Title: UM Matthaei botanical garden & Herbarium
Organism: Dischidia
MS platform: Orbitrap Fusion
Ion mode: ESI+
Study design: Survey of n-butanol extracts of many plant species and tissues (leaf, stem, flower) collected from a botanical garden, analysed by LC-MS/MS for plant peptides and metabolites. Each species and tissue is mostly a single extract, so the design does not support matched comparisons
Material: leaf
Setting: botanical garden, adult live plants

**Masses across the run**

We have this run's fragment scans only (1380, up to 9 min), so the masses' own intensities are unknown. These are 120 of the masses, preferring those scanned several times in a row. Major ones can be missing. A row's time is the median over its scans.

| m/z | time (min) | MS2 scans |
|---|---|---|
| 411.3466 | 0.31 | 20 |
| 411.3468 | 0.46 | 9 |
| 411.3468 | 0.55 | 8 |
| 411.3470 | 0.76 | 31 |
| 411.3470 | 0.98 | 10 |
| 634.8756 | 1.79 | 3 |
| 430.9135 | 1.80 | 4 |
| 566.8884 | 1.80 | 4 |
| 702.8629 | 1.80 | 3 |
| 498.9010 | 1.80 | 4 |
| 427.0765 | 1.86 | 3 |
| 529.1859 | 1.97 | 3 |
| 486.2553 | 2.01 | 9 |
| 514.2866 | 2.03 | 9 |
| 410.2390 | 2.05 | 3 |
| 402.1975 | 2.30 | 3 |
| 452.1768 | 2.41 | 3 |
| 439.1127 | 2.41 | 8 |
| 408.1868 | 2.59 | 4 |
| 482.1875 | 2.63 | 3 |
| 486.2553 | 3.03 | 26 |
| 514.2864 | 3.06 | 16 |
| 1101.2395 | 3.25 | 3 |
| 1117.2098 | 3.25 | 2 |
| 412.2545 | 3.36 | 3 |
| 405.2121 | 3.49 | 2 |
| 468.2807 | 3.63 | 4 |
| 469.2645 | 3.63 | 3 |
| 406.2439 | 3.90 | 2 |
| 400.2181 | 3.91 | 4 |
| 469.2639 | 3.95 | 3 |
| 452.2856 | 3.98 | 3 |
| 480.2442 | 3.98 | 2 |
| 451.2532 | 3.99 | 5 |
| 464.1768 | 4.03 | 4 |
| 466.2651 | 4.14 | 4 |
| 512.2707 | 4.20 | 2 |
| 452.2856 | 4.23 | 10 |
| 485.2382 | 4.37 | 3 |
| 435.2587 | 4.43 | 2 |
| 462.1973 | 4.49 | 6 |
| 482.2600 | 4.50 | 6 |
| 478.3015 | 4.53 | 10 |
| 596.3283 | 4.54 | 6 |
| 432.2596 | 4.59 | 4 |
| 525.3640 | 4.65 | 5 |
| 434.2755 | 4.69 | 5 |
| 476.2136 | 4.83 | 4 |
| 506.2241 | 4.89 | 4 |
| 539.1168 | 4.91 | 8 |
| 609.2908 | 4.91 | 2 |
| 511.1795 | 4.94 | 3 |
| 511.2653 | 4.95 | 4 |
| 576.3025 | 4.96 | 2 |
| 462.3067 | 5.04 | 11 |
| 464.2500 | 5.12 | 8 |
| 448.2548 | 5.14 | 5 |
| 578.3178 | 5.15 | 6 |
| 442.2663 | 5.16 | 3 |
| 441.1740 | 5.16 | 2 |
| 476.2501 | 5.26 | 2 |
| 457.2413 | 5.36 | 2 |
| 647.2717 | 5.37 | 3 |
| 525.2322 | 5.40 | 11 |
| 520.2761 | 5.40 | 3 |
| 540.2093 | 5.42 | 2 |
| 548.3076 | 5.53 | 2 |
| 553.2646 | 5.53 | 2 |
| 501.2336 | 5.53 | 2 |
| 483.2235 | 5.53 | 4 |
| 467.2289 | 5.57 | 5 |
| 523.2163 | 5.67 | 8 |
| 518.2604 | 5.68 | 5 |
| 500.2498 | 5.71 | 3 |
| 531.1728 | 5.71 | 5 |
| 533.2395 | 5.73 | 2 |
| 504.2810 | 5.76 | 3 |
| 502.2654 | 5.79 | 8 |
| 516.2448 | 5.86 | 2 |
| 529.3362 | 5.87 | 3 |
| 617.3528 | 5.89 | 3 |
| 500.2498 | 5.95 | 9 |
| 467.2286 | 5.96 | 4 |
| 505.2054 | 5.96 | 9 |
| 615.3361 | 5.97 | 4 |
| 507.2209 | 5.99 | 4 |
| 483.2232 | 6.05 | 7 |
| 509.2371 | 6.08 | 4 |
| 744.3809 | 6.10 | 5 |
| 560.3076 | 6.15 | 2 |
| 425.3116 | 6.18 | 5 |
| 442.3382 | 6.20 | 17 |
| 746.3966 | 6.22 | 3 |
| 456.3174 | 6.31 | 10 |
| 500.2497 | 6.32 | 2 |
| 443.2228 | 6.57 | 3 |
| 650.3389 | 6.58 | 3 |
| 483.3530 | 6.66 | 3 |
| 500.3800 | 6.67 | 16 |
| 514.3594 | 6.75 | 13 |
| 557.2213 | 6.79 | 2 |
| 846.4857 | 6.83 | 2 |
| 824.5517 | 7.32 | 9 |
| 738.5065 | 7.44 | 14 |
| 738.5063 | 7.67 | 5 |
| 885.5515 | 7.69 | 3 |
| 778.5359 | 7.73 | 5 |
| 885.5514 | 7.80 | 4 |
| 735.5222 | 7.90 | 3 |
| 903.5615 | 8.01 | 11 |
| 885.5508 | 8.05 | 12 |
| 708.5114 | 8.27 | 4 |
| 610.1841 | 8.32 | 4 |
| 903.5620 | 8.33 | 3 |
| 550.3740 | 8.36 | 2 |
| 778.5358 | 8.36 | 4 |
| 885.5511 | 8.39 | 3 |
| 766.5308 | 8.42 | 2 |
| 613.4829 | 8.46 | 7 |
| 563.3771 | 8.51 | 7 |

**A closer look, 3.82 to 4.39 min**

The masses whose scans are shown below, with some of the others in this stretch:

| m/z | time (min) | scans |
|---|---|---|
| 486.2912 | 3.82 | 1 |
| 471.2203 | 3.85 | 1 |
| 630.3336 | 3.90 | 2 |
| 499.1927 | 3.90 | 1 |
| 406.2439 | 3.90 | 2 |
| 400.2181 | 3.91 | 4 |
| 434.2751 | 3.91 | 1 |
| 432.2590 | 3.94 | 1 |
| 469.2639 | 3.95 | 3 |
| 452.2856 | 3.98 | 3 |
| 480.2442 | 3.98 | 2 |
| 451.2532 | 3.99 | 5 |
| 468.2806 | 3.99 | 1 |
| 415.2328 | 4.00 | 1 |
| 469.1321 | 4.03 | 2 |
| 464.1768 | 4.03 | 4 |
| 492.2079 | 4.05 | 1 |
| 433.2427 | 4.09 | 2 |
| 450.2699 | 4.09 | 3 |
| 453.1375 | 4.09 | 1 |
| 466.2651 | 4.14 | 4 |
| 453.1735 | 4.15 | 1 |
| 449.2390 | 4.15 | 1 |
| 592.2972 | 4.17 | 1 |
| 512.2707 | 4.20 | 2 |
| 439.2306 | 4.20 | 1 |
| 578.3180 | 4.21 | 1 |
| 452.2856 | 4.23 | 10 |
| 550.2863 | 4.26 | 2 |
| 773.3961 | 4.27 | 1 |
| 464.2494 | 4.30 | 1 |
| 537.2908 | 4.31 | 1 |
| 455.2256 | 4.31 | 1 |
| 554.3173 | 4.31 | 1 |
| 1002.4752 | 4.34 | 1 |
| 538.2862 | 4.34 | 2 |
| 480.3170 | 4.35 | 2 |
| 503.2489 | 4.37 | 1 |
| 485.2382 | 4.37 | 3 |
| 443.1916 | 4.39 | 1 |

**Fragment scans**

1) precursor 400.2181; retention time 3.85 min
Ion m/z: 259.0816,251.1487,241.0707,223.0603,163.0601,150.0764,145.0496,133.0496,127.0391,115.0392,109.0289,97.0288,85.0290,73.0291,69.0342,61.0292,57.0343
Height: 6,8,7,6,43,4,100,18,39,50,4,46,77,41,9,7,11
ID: C16H34NO10+; most likely C16H30O10 as [M+NH4]+. No structure assigned.
Chance of each structure for C16H30O10 [M+NH4]+: CC(C)CCOC1OC(COC2OCC(O)C(O)C2O)C(O)C(O)C1O 0.13; CCCCCOC1OC(COC2OCC(O)C(O)C2O)C(O)C(O)C1O (in silico) 0.07; something else 0.80
Fragment ions: 251.1487: C11H23O6+; 163.0601: C6H11O5+; 150.0764: C5H12NO4+; 145.0496: C6H9O4+; 133.0496: C5H9O4+; 127.0391: C6H7O3+; 115.0392: C5H7O3+; 109.0289: C6H5O2+; 97.0288: C5H5O2+; 85.0290: C4H5O2+; 73.0291: C3H5O2+; 69.0342: C4H5O+; 61.0292: C2H5O2+; 57.0343: C3H5O+

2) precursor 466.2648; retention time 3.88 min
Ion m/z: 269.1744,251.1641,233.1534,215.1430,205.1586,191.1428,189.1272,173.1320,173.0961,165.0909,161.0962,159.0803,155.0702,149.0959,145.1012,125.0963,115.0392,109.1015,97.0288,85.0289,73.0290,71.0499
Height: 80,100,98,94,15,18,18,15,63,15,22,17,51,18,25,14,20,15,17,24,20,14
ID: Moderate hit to Atractyloside A, C1(O)(CO)CCC(C(C)(C)OC2OC(CO)C(O)C(O)C2O)CC2C1CC(=O)C2(C)O; C21H36O10 as [M+NH4]+. The formula is firmer than the structure.
Fragment ions: 269.1744: C15H25O4+; 251.1641: C15H23O3+; 233.1534: C15H21O2+; 215.1430: C15H19O+; 205.1586: C14H21O+; 191.1428: C13H19O+; 173.1320: C13H17+; 173.0961: C12H13O+; 161.0962: C11H13O+; 159.0803: C11H11O+; 149.0959: C10H13O+; 145.1012: C11H13+; 109.1015: C8H13+; 85.0289: C4H5O2+

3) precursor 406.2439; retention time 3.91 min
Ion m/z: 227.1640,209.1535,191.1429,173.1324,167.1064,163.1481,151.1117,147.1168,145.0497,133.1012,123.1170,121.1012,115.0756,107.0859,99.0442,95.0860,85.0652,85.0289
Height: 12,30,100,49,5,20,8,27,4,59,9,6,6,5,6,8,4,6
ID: C19H36NO8+; most likely C19H32O8 as [M+NH4]+. No structure assigned.
Fragment ions: 227.1640: C13H23O3+; 209.1535: C13H21O2+; 191.1429: C13H19O+; 173.1324: C13H17+; 167.1064: C10H15O2+; 163.1481: C12H19+; 151.1117: C10H15O+; 147.1168: C11H15+; 145.0497: C6H9O4+; 133.1012: C10H13+; 123.1170: C9H15+; 121.1012: C9H13+; 115.0756: C6H11O2+; 107.0859: C8H11+; 99.0442: C5H7O2+; 95.0860: C7H11+; 85.0652: C5H9O+; 85.0289: C4H5O2+

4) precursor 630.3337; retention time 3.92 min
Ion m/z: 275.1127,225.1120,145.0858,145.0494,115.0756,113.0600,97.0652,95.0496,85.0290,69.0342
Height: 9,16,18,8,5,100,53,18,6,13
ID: C27H52NO15+; most likely C27H48O15 as [M+NH4]+. No structure assigned. Likely class: Organooxygen compounds.
Fragment ions: 275.1127: C12H19O7+; 225.1120: C12H17O4+; 145.0858: C7H13O3+; 145.0494: C6H9O4+; 115.0756: C6H11O2+; 113.0600: C6H9O2+; 97.0652: C6H9O+; 95.0496: C6H7O+; 85.0290: C4H5O2+; 69.0342: C4H5O+

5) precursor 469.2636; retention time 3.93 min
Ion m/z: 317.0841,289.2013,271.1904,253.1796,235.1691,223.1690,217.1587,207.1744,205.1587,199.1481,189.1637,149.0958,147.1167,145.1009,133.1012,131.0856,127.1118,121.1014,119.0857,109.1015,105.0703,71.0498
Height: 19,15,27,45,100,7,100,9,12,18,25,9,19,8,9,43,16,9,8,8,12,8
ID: C21H41O11+; most likely C21H40O11 as [M+H]+. No structure assigned.
Fragment ions: 289.2013: C15H29O5+; 271.1904: C15H27O4+; 253.1796: C15H25O3+; 235.1691: C15H23O2+; 223.1690: C14H23O2+; 217.1587: C15H21O+; 207.1744: C14H23O+; 205.1587: C14H21O+; 199.1481: C15H19+; 189.1637: C14H21+; 149.0958: C10H13O+; 147.1167: C11H15+; 145.1009: C11H13+; 133.1012: C10H13+; 131.0856: C10H11+; 127.1118: C8H15O+; 121.1014: C9H13+; 119.0857: C9H11+; 109.1015: C8H13+; 105.0703: C8H9+; 71.0498: C4H7O+

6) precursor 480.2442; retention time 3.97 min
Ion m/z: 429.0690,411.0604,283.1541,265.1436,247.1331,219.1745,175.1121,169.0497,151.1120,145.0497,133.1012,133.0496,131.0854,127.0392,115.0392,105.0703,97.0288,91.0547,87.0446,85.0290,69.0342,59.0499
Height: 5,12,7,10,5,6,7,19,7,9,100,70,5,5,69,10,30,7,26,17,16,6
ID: C21H38NO11+; most likely C21H34O11 as [M+NH4]+. No structure assigned.
Fragment ions: 283.1541: C15H23O5+; 247.1331: C15H19O3+; 219.1745: C15H23O+; 175.1121: C12H15O+; 169.0497: C8H9O4+; 151.1120: C10H15O+; 145.0497: C6H9O4+; 133.1012: C10H13+; 133.0496: C5H9O4+; 131.0854: C10H11+; 127.0392: C6H7O3+; 115.0392: C5H7O3+; 105.0703: C8H9+; 97.0288: C5H5O2+; 91.0547: C7H7+; 87.0446: C4H7O2+; 85.0290: C4H5O2+; 69.0342: C4H5O+; 59.0499: C3H7O+

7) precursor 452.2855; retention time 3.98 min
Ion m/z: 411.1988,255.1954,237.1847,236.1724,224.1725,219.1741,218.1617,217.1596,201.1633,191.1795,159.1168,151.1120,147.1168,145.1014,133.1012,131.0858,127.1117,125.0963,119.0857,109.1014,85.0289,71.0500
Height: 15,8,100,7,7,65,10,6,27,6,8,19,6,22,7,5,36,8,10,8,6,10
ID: C21H42NO9+; most likely C21H38O9 as [M+NH4]+. No structure assigned.
Fragment ions: 255.1954: C15H27O3+; 237.1847: C15H25O2+; 219.1741: C15H23O+; 217.1596: C15H21O+; 201.1633: C15H21+; 191.1795: C14H23+; 159.1168: C12H15+; 151.1120: C10H15O+; 147.1168: C11H15+; 145.1014: C11H13+; 133.1012: C10H13+; 131.0858: C10H11+; 127.1117: C8H15O+; 125.0963: C8H13O+; 119.0857: C9H11+; 109.1014: C8H13+; 85.0289: C4H5O2+; 71.0500: C4H7O+

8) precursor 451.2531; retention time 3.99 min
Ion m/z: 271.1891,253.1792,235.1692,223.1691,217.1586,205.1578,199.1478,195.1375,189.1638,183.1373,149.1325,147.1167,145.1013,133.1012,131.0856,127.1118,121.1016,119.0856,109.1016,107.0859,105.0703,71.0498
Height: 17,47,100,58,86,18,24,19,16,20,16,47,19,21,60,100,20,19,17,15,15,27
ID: The ion is C21H39O10+.
Fragment ions: 253.1792: C15H25O3+; 235.1692: C15H23O2+; 223.1691: C14H23O2+; 217.1586: C15H21O+; 205.1578: C14H21O+; 199.1478: C15H19+; 195.1375: C12H19O2+; 189.1638: C14H21+; 183.1373: C11H19O2+; 149.1325: C11H17+; 147.1167: C11H15+; 145.1013: C11H13+; 133.1012: C10H13+; 131.0856: C10H11+; 127.1118: C8H15O+; 121.1016: C9H13+; 119.0856: C9H11+; 109.1016: C8H13+; 107.0859: C8H11+; 105.0703: C8H9+; 71.0498: C4H7O+

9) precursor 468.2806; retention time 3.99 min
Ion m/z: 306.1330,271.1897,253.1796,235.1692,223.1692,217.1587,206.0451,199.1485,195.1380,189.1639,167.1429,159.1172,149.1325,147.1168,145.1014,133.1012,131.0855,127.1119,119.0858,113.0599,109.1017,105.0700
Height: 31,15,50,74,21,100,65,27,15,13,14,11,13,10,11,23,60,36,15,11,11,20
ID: The ion is C21H42NO10+.
Fragment ions: 271.1897: C15H27O4+; 253.1796: C15H25O3+; 235.1692: C15H23O2+; 223.1692: C14H23O2+; 217.1587: C15H21O+; 206.0451: C10H8NO4+; 199.1485: C15H19+; 195.1380: C12H19O2+; 189.1639: C14H21+; 167.1429: C11H19O+; 159.1172: C12H15+; 149.1325: C11H17+; 147.1168: C11H15+; 145.1014: C11H13+; 133.1012: C10H13+; 131.0855: C10H11+; 127.1119: C8H15O+; 119.0858: C9H11+; 113.0599: C6H9O2+; 109.1017: C8H13+; 105.0700: C8H9+

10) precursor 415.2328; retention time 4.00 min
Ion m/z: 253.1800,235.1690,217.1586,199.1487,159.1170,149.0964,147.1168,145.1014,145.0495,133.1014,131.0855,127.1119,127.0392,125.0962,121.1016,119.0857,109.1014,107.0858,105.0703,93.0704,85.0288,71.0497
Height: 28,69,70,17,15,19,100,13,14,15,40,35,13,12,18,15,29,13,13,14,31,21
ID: C21H35O8+; most likely C21H34O8 as [M+H]+. No structure assigned.
Fragment ions: 253.1800: C15H25O3+; 235.1690: C15H23O2+; 217.1586: C15H21O+; 199.1487: C15H19+; 159.1170: C12H15+; 149.0964: C10H13O+; 147.1168: C11H15+; 145.1014: C11H13+; 145.0495: C6H9O4+; 133.1014: C10H13+; 131.0855: C10H11+; 127.1119: C8H15O+; 127.0392: C6H7O3+; 125.0962: C8H13O+; 121.1016: C9H13+; 119.0857: C9H11+; 109.1014: C8H13+; 107.0858: C8H11+; 105.0703: C8H9+; 93.0704: C7H9+; 85.0288: C4H5O2+; 71.0497: C4H7O+

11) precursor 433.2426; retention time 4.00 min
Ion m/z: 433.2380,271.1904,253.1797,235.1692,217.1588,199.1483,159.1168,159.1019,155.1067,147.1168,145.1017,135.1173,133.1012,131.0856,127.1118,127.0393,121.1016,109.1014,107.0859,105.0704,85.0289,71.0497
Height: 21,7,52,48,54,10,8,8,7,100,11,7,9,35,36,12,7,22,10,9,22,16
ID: The ion is C21H37O9+.
Fragment ions: 271.1904: C15H27O4+; 253.1797: C15H25O3+; 235.1692: C15H23O2+; 217.1588: C15H21O+; 199.1483: C15H19+; 159.1168: C12H15+; 159.1019: C8H15O3+; 155.1067: C9H15O2+; 147.1168: C11H15+; 145.1017: C11H13+; 135.1173: C10H15+; 133.1012: C10H13+; 131.0856: C10H11+; 127.1118: C8H15O+; 127.0393: C6H7O3+; 121.1016: C9H13+; 109.1014: C8H13+; 107.0859: C8H11+; 105.0704: C8H9+; 85.0289: C4H5O2+; 71.0497: C4H7O+

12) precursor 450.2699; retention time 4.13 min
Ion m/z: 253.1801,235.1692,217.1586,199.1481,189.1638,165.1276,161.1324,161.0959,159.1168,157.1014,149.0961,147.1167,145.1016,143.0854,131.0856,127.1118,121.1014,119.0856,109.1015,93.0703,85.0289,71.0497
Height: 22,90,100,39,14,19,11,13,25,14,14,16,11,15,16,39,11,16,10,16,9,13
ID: C21H40NO9+; most likely C21H36O9 as [M+NH4]+. No structure assigned.
Fragment ions: 253.1801: C15H25O3+; 235.1692: C15H23O2+; 217.1586: C15H21O+; 199.1481: C15H19+; 189.1638: C14H21+; 165.1276: C11H17O+; 161.1324: C12H17+; 161.0959: C11H13O+; 159.1168: C12H15+; 157.1014: C12H13+; 149.0961: C10H13O+; 147.1167: C11H15+; 145.1016: C11H13+; 143.0854: C11H11+; 131.0856: C10H11+; 127.1118: C8H15O+; 121.1014: C9H13+; 119.0856: C9H11+; 109.1015: C8H13+; 93.0703: C7H9+; 85.0289: C4H5O2+; 71.0497: C4H7O+

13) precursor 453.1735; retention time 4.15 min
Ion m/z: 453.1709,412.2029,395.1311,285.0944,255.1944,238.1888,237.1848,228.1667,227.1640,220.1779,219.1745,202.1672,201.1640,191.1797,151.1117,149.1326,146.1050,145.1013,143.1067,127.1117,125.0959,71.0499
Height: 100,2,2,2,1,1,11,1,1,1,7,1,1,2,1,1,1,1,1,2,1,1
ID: C20H30NaO10+; most likely C20H30O10 as [M+Na]+. No structure assigned. Another ion of the same compound would help confirm this.
Fragment ions: 453.1709: precursor; 395.1311: C17H24NaO9+ (C3H6O lost); 285.0944: C11H18NaO7+; 237.1848: C15H25O2+; 227.1640: C13H23O3+; 219.1745: C15H23O+; 201.1640: C15H21+; 191.1797: C14H23+; 151.1117: C10H15O+; 149.1326: C11H17+; 145.1013: C11H13+; 143.1067: C8H15O2+; 127.1117: C8H15O+; 125.0959: C8H13O+; 71.0499: C4H7O+

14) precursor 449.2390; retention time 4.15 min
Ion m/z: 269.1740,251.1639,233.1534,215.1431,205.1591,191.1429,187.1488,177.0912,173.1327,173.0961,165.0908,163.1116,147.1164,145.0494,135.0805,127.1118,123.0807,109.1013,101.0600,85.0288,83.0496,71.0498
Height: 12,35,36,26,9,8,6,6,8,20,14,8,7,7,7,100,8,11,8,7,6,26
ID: This mass peaks at the same time as that of scan 2, and together they fit one molecule, C21H36O10, as [M+NH4]+ there and [M+H]+ here. The ion is then C21H37O10+.
Chance of each structure for C21H36O10 [M+H]+: Atractyloside A, CC(C)(OC1OC(CO)C(O)C(O)C1O)C1CCC(O)(CO)C2CC(=O)C(C)(O)C2C1 0.21; something else 0.79
Fragment ions: 269.1740: C15H25O4+; 251.1639: C15H23O3+; 233.1534: C15H21O2+; 215.1431: C15H19O+; 205.1591: C14H21O+; 191.1429: C13H19O+; 187.1488: C14H19+; 177.0912: C11H13O2+; 173.1327: C13H17+; 173.0961: C12H13O+; 165.0908: C10H13O2+; 163.1116: C11H15O+; 147.1164: C11H15+; 145.0494: C6H9O4+; 135.0805: C9H11O+; 127.1118: C8H15O+; 123.0807: C8H11O+; 109.1013: C8H13+; 101.0600: C5H9O2+; 85.0288: C4H5O2+; 83.0496: C5H7O+; 71.0498: C4H7O+

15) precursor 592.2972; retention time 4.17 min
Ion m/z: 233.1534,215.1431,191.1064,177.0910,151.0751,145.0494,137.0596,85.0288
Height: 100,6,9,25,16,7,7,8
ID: C27H46NO13+; most likely C27H42O13 as [M+NH4]+. No structure assigned.
Fragment ions: 233.1534: C15H21O2+; 215.1431: C15H19O+; 191.1064: C12H15O2+; 177.0910: C11H13O2+; 151.0751: C9H11O2+; 145.0494: C6H9O4+; 137.0596: C8H9O2+; 85.0288: C4H5O2+

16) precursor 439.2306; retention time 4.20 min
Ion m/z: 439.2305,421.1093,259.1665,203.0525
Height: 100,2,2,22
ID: C21H36NaO8+; most likely C21H36O8 as [M+Na]+. No structure assigned.
Chance of each structure for C21H36O8 [M+Na]+: C=CC(C)(O)CC=CC1(C)CCC(C(C)(C)OC2OC(CO)C(O)C(O)C2O)O1 0.28; CC(C)(OC1OC(CO)C(O)C(O)C1O)C1CCC23COC(C)(CCC2O)C3C1 0.07; C=C1CC(O)C(O)C2(C)CCC(C(C)(C)OC3OC(CO)C(O)C(O)C3O)CC12 0.06; something else 0.59
Fragment ions: 439.2305: precursor; 259.1665: C15H24NaO2+; 203.0525: C6H12NaO6+

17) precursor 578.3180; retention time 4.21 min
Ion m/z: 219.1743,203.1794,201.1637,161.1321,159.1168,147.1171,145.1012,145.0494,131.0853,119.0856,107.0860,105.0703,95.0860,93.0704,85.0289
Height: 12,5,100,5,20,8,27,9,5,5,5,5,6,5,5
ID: C27H48NO12+; most likely C27H44O12 as [M+NH4]+. No structure assigned.
Fragment ions: 219.1743: C15H23O+; 203.1794: C15H23+; 201.1637: C15H21+; 161.1321: C12H17+; 159.1168: C12H15+; 147.1171: C11H15+; 145.1012: C11H13+; 145.0494: C6H9O4+; 131.0853: C10H11+; 119.0856: C9H11+; 107.0860: C8H11+; 105.0703: C8H9+; 95.0860: C7H11+; 93.0704: C7H9+; 85.0289: C4H5O2+

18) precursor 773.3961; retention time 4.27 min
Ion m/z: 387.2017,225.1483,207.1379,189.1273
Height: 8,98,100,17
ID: The ion is C38H61O16+.
Fragment ions: 387.2017: C19H31O8+; 225.1483: C13H21O3+; 207.1379: C13H19O2+; 189.1273: C13H17O+

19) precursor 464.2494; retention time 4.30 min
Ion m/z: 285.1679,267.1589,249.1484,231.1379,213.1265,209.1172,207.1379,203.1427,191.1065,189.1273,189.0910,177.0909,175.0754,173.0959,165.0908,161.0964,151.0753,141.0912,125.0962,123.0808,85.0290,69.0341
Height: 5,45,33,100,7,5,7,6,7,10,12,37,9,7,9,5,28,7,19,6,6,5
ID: C21H38NO10+; most likely C21H34O10 as [M+NH4]+. No structure assigned.
Fragment ions: 267.1589: C15H23O4+; 249.1484: C15H21O3+; 231.1379: C15H19O2+; 213.1265: C15H17O+; 209.1172: C12H17O3+; 207.1379: C13H19O2+; 203.1427: C14H19O+; 191.1065: C12H15O2+; 189.1273: C13H17O+; 189.0910: C12H13O2+; 177.0909: C11H13O2+; 175.0754: C11H11O2+; 173.0959: C12H13O+; 165.0908: C10H13O2+; 161.0964: C11H13O+; 151.0753: C9H11O2+; 141.0912: C8H13O2+; 125.0962: C8H13O+; 123.0808: C8H11O+; 85.0290: C4H5O2+; 69.0341: C4H5O+

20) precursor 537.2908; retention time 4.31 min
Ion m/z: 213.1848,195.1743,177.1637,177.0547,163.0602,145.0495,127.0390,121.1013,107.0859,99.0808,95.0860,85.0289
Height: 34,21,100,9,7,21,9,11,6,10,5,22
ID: The ion is C25H45O12+.
Fragment ions: 213.1848: C13H25O2+; 195.1743: C13H23O+; 177.1637: C13H21+; 177.0547: C10H9O3+; 163.0602: C6H11O5+; 145.0495: C6H9O4+; 127.0390: C6H7O3+; 121.1013: C9H13+; 107.0859: C8H11+; 99.0808: C6H11O+; 95.0860: C7H11+; 85.0289: C4H5O2+

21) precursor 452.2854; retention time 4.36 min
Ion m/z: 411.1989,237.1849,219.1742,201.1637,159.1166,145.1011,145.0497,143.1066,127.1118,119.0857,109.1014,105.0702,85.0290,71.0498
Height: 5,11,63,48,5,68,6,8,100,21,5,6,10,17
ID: C21H42NO9+; most likely C21H38O9 as [M+NH4]+. No structure assigned.
Fragment ions: 237.1849: C15H25O2+; 219.1742: C15H23O+; 201.1637: C15H21+; 159.1166: C12H15+; 145.1011: C11H13+; 145.0497: C6H9O4+; 143.1066: C8H15O2+; 127.1118: C8H15O+; 119.0857: C9H11+; 109.1014: C8H13+; 105.0702: C8H9+; 85.0290: C4H5O2+; 71.0498: C4H7O+

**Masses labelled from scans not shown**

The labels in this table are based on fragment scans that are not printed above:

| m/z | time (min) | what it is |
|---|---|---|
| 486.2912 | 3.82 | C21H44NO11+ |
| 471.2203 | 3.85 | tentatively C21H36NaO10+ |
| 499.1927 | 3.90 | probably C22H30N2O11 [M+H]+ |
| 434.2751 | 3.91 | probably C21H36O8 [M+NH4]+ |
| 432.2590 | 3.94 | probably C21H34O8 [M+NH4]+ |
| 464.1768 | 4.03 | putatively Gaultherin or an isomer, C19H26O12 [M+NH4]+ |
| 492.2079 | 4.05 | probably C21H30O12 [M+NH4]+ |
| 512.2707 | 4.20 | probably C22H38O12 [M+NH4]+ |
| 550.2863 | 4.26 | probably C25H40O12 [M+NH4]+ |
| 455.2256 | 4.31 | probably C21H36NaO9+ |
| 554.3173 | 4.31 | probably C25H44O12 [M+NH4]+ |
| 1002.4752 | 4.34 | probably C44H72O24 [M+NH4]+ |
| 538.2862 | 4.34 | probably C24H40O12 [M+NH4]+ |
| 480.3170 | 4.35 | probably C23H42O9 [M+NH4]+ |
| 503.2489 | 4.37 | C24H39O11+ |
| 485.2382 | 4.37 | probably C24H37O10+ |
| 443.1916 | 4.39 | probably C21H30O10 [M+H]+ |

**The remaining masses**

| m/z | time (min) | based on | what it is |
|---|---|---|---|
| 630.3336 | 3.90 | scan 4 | probably C27H48O15 [M+NH4]+ |
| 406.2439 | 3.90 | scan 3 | probably C19H32O8 [M+NH4]+ |
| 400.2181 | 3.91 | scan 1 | probably C16H30O10 [M+NH4]+ |
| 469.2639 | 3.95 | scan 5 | probably C21H40O11 [M+H]+ |
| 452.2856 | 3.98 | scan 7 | probably C21H38O9 [M+NH4]+ |
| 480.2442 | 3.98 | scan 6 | probably C21H34O11 [M+NH4]+ |
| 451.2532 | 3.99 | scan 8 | C21H39O10+ |
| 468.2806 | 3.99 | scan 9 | C21H42NO10+ |
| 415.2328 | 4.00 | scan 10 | probably C21H34O8 [M+H]+ |
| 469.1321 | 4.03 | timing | probably [M+Na]+ of the molecule that gives 464.1768 (putatively Gaultherin or an isomer) |
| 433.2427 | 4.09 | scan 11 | C21H37O9+ |
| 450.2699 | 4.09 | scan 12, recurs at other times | probably C21H36O9 [M+NH4]+ (perhaps background, or a peak's tail) |
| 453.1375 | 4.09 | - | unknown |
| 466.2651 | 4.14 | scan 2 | tentatively Atractyloside A or an isomer, C21H36O10 [M+NH4]+ |
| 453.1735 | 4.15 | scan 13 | probably C20H30O10 [M+Na]+ |
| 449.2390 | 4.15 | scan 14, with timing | probably [M+H]+ of the molecule that gives 466.2651 (tentatively Atractyloside A or an isomer) |
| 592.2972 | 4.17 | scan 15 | probably C27H42O13 [M+NH4]+ |
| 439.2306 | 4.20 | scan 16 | probably C21H36O8 [M+Na]+ |
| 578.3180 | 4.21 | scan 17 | probably C27H44O12 [M+NH4]+ |
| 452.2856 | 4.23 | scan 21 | probably C21H38O9 [M+NH4]+ |
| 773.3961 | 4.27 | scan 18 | C38H61O16+ |
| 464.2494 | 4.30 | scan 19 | probably C21H34O10 [M+NH4]+ |
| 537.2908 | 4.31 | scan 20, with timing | probably [M+H]+ of the molecule that gives 554.3173 (C25H44O12) |

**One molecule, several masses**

- At 4.03 min, 2 masses probably come from one molecule, putatively Gaultherin or an isomer (C19H26O12): 464.1768 [M+NH4]+ and 469.1321 [M+Na]+.
- At 4.14 min, 2 masses probably come from one molecule, tentatively Atractyloside A or an isomer (C21H36O10): 466.2651 [M+NH4]+ and 449.2390 [M+H]+.
- At 4.31 min, 2 masses probably come from one molecule, C25H44O12: 554.3173 [M+NH4]+ and 537.2908 [M+H]+.